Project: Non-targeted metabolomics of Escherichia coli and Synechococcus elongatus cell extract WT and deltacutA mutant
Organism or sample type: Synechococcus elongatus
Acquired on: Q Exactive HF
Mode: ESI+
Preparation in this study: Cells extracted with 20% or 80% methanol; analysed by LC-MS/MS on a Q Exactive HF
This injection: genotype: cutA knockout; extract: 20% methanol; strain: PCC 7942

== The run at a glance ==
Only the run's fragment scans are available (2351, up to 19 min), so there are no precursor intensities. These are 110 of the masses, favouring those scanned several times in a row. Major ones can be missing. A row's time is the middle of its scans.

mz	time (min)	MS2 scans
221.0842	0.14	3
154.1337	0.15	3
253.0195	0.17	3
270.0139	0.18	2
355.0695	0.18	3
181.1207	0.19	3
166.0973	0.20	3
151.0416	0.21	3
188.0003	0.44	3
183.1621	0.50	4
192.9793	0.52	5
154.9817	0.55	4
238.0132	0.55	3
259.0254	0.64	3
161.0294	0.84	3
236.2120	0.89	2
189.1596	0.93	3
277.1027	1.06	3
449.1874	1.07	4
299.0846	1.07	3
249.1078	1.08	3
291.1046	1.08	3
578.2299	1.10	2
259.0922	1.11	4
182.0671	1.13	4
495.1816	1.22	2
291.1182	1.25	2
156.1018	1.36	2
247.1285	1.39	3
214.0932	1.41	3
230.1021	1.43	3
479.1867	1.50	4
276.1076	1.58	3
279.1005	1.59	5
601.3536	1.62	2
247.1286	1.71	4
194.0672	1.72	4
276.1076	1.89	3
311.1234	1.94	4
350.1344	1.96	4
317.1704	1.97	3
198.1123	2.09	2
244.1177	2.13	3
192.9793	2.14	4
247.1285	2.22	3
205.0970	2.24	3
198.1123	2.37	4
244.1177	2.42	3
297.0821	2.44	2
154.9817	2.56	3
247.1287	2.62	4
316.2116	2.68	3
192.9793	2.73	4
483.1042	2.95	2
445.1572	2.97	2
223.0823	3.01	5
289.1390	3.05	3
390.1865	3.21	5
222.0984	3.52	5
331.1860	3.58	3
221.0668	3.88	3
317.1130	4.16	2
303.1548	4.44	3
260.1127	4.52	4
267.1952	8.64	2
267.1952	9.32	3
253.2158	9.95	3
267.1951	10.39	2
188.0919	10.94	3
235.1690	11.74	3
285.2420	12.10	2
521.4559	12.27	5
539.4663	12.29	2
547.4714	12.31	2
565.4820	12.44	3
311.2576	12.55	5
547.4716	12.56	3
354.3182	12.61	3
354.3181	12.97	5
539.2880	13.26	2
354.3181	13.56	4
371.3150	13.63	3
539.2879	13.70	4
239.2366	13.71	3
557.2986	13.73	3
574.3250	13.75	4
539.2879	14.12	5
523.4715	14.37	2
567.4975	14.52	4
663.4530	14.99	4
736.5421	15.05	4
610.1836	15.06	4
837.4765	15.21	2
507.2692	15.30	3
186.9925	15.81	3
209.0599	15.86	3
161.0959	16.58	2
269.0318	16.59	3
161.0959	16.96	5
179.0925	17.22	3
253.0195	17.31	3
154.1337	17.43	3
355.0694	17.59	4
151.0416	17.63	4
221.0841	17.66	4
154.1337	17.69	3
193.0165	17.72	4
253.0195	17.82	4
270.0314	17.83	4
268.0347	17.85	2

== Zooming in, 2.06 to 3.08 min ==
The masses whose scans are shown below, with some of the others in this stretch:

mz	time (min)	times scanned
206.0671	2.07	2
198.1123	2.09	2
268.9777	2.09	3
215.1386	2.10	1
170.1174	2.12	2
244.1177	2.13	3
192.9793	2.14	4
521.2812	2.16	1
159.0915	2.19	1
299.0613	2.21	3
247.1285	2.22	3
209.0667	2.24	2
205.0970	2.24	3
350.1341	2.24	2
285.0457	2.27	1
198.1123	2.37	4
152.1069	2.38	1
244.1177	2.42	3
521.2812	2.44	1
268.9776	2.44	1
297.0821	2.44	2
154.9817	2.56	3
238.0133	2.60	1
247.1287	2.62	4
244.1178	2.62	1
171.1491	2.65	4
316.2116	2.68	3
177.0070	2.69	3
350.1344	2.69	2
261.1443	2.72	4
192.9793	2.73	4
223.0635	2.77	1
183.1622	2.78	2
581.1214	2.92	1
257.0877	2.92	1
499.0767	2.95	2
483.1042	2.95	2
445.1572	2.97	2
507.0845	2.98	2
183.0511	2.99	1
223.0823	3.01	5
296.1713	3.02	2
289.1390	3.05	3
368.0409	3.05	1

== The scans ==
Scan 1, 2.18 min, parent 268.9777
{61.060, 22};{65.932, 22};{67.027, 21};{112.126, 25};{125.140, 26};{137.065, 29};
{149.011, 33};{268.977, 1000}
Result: Reads as siloxane background ion. A better scan would help confirm this.

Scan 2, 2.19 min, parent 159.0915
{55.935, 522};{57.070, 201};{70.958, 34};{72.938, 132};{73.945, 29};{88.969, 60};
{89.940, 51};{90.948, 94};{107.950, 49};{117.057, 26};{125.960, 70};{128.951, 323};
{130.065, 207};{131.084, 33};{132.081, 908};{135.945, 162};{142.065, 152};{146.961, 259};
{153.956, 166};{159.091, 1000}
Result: The ion is C10H11N2+.

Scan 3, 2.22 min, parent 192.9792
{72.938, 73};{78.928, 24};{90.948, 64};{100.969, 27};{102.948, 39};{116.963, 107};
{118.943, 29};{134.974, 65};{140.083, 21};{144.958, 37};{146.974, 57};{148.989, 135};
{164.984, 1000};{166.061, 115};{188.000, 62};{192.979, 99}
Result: Reads as inorganic or metal-containing ion.

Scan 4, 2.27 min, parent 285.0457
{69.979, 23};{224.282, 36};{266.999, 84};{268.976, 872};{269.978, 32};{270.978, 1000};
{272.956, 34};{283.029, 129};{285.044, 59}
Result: Reads as inorganic or metal-containing ion.

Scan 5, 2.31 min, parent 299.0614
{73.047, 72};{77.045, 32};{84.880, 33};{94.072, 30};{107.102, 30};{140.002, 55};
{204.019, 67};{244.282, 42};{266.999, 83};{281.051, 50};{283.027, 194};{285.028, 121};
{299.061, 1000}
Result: Reads as metal adduct ion.

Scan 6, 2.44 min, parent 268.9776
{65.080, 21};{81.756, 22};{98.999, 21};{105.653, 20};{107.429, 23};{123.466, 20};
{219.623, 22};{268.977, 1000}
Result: Reads as siloxane background ion. A better scan would help confirm this.

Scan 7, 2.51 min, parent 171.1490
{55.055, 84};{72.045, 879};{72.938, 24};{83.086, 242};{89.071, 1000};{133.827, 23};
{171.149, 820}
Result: Ion C9H19N2O+, likely [M+H]+ of C9H18N2O; structure open.
Peak formulas, by exact mass: 171.149: C9H19N2O+ (precursor) | 89.071: C3H9N2O+ loss of C6H10 | 83.086: C6H11+ loss of C3H8N2O | 72.045: C3H6NO+ loss of C6H13N | 55.055: C4H7+
Structure candidates for C9H18N2O [M+H]+, most likely first: 3-Cyclohexyl-1,1-dimethylurea, CN(C)C(=O)NC1CCCCC1 (28%) | not listed (72%)

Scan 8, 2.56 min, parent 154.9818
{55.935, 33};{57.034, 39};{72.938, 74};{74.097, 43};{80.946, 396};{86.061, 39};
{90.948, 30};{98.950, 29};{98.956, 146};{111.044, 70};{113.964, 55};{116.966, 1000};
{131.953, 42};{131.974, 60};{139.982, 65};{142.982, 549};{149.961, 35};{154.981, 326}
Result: Reads as inorganic or metal-containing ion.

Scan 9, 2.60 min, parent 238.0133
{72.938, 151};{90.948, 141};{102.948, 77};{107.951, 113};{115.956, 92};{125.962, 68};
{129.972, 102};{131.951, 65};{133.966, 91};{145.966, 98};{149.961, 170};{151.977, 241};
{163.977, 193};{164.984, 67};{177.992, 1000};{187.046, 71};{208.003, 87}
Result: Reads as inorganic or metal-containing ion.

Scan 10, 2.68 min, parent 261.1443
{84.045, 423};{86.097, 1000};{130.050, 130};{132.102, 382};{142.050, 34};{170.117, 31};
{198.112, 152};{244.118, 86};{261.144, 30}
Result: [M+H]+, C11H20N2O5, CC(C)CC(N=C(O)CCC(N)C(=O)O)C(=O)O, gamma-Glutamylleucine [level 2] A positional isomer or stereoisomer could give the same spectrum. Compound class: Organic acids and derivatives > Carboxylic acids and derivatives.
Peak formulas, by exact mass: 261.144: C11H21N2O5+ (precursor) | 244.118: C11H18NO5+ loss of NH3 | 198.112: C10H16NO3+ loss of CH5NO2 | 170.117: C9H16NO2+ loss of C2H5NO3 | 142.050: C6H8NO3+ | 132.102: C6H14NO2+ | 130.050: C5H8NO3+ | 86.097: C5H12N+ | 84.045: C4H6NO+

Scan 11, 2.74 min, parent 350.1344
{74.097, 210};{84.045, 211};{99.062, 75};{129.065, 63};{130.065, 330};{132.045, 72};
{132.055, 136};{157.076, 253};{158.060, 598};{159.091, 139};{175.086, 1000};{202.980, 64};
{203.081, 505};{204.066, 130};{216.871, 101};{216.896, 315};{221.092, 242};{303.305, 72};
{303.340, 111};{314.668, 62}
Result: Ion C16H20N3O6+, likely [M+H]+ of C16H19N3O6; structure open. Class: Carboxylic acids and derivatives.
Peak formulas, by exact mass: 221.092: C11H13N2O3+ | 204.066: C11H10NO3+ | 203.081: C11H11N2O2+ | 175.086: C10H11N2O+ | 159.091: C10H11N2+ | 158.060: C10H8NO+ | 157.076: C10H9N2+ | 132.055: C7H6N3+ | 132.045: C8H6NO+ | 130.065: C9H8N+ | 129.065: C5H9N2O2+ | 84.045: C4H6NO+ | 74.097: C4H12N+
Structure candidates for C16H19N3O6 [M+H]+, most likely first: NC(CCC(=O)NC(CC1C(=O)Nc2ccccc21)C(=O)O)C(=O)O (in silico) (14%) | not listed (86%)

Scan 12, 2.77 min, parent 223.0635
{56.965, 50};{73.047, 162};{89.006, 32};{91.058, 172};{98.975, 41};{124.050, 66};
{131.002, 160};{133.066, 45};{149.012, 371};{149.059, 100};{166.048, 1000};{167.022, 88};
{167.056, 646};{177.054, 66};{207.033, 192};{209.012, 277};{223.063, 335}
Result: By mass alone: 124.050 C5H6N3O+. Formula: undetermined. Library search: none.

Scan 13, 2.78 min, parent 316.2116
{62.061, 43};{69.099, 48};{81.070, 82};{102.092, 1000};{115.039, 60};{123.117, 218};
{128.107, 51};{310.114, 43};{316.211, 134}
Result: Ion C16H30NO5+, likely [M+H]+ of C16H29NO5; structure open. Class: Fatty Acyls.
Peak formulas, by exact mass: 316.211: C16H30NO5+ (precursor) | 128.107: C7H14NO+ | 123.117: C9H15+ | 115.039: C5H7O3+ | 102.092: C5H12NO+ | 81.070: C6H9+ | 62.061: C2H8NO+
Structure candidates for C16H29NO5 [M+H]+, most likely first: COC(=O)CCC(=O)OCCN1C(C)(C)CC(O)CC1(C)C (11%) | CC1(C)CC(OC(=O)CCCC(=O)O)CC(C)(C)N1CCO (in silico) (3%) | COC(=O)CCC(=O)OC1CC(C)(C)N(CCO)C(C)(C)C1 (in silico) (3%) | not listed (83%)

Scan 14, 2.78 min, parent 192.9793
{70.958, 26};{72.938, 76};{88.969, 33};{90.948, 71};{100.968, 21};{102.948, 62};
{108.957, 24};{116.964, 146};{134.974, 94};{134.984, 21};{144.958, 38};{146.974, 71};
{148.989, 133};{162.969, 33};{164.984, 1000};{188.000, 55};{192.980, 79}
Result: Reads as inorganic or metal-containing ion.

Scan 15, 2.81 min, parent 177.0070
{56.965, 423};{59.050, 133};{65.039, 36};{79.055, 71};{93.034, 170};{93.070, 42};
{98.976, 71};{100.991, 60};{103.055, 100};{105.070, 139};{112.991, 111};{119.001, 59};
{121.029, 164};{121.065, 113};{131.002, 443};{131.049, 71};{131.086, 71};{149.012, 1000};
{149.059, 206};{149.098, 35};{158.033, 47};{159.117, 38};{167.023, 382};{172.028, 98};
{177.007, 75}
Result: Likely calcium adduct ion: CaC4H9O5+.

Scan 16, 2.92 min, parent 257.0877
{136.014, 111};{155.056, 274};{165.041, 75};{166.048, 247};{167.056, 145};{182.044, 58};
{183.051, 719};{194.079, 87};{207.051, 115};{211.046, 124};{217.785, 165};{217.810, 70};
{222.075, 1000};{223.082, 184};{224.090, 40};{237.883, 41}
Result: Tentative composition C9H13N4O5+.
Peak formulas, by exact mass: 222.075: C9H10N4O3+• | 211.046: C7H7N4O4+ loss of C2H6O | 207.051: C8H7N4O3+ | 183.051: C6H7N4O3+ loss of C3H6O2 | 167.056: C6H7N4O2+ loss of C3H6O3 | 166.048: C6H6N4O2+• | 165.041: C6H5N4O2+ loss of C3H8O3 | 155.056: C5H7N4O2+

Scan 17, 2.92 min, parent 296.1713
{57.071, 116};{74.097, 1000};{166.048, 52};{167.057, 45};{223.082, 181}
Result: By mass alone: 74.097 C4H12N+. Formula: undetermined. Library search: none.

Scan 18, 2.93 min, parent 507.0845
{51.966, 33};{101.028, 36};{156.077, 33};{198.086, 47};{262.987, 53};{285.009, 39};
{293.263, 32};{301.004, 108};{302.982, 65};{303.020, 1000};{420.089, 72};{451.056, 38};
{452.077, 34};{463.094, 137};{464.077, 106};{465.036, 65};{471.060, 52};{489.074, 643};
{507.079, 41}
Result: Precursor ion composition C20H13FN10O4P+; no structure assigned.
Peak formulas, by exact mass: 507.079: C20H13FN10O4P+ (precursor) | 489.074: C20H11FN10O3P+ loss of H2O | 464.077: C19H12FN9O3P+ loss of HNCO

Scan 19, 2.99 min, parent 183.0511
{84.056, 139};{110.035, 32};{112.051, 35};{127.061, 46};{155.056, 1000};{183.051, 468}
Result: The ion is C6H7N4O3+. Class: Pteridines and derivatives.
Peak formulas, by exact mass: 183.051: C6H7N4O3+ (precursor) | 155.056: C5H7N4O2+ loss of CO | 127.061: C4H7N4O+ loss of C2O2 | 84.056: C3H6N3+ loss of C3HNO3

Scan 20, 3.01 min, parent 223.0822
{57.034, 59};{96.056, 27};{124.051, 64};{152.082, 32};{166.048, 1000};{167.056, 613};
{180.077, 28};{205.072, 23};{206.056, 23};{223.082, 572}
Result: The ion is C9H11N4O3+. Class: Pteridines and derivatives.
Peak formulas, by exact mass: 223.082: C9H11N4O3+ (precursor) | 167.056: C6H7N4O2+ loss of C3H4O | 166.048: C6H6N4O2+• | 124.051: C5H6N3O+ loss of C4H5NO2 | 57.034: C3H5O+

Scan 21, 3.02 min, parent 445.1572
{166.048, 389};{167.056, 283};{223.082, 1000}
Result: Tentative composition C18H21N8O6+.
Peak formulas, by exact mass: 223.082: C9H11N4O3+ | 167.056: C6H7N4O2+ | 166.048: C6H6N4O2+•

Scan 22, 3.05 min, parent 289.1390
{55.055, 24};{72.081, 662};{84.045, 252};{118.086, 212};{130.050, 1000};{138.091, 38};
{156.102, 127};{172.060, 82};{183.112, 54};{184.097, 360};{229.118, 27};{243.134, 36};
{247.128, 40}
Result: Ion C12H21N2O6+, likely [M+H]+ of C12H20N2O6; structure open. Class: Carboxylic acids and derivatives.
Peak formulas, by exact mass: 247.128: C10H19N2O5+ loss of C2H2O | 184.097: C9H14NO3+ | 183.112: C9H15N2O2+ | 172.060: C7H10NO4+ | 156.102: C8H14NO2+ | 130.050: C5H8NO3+ | 118.086: C5H12NO2+ | 84.045: C4H6NO+ | 72.081: C4H10N+
Structure candidates for C12H20N2O6 [M+H]+, most likely first: CC(=O)NC(CCC(=O)NC(C(=O)O)C(C)C)C(=O)O (in silico) (22%) | not listed (78%)

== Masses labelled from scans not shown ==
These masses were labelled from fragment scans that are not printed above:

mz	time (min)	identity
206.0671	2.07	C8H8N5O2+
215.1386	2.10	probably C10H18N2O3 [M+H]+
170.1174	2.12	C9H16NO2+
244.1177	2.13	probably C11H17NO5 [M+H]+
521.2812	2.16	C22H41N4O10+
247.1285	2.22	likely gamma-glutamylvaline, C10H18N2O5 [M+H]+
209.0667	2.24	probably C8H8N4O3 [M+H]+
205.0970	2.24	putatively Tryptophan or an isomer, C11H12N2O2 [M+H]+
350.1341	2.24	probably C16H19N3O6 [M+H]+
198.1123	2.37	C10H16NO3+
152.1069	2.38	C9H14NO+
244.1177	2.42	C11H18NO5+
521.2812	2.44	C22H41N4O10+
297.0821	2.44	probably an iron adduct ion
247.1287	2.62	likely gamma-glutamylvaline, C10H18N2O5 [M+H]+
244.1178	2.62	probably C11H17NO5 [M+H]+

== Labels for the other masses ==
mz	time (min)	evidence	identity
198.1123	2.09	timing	probably [M+H-NH3]+ of the molecule that gives 215.1386 (C10H18N2O3)
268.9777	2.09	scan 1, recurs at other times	probably a siloxane background ion (perhaps background, or a peak's tail)
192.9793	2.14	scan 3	probably an inorganic or metal-containing ion
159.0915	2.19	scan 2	probably C10H11N2+
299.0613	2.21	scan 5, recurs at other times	probably a metal adduct ion (perhaps background, or a peak's tail)
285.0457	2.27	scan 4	probably an inorganic or metal-containing ion
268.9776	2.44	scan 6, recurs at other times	probably a siloxane background ion (perhaps background, or a peak's tail)
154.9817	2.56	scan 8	probably an inorganic or metal-containing ion
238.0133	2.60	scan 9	probably an inorganic or metal-containing ion
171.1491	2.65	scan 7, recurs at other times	probably C9H18N2O [M+H]+ (perhaps background, or a peak's tail)
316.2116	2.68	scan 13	probably C16H29NO5 [M+H]+
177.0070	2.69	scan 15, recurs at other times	probably a calcium adduct ion (perhaps background, or a peak's tail)
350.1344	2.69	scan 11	probably C16H19N3O6 [M+H]+
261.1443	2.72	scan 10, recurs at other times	putatively gamma-Glutamylleucine or an isomer, C11H20N2O5 [M+H]+ (perhaps background, or a peak's tail)
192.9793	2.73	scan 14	probably an inorganic or metal-containing ion
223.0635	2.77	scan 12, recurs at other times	unknown (perhaps background, or a peak's tail)
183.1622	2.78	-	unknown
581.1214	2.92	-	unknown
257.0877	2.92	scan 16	tentatively C9H13N4O5+
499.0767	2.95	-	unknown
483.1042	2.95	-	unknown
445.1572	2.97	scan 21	tentatively C18H21N8O6+
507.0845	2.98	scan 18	C20H13FN10O4P+
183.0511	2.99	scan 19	C6H7N4O3+
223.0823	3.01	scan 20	C9H11N4O3+
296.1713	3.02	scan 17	unknown
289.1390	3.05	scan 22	probably C12H20N2O6 [M+H]+
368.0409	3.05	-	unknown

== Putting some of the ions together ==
- At 2.10 min, 2 masses probably come from one molecule, C10H18N2O3: 215.1386 [M+H]+ and 198.1123 [M+H-NH3]+.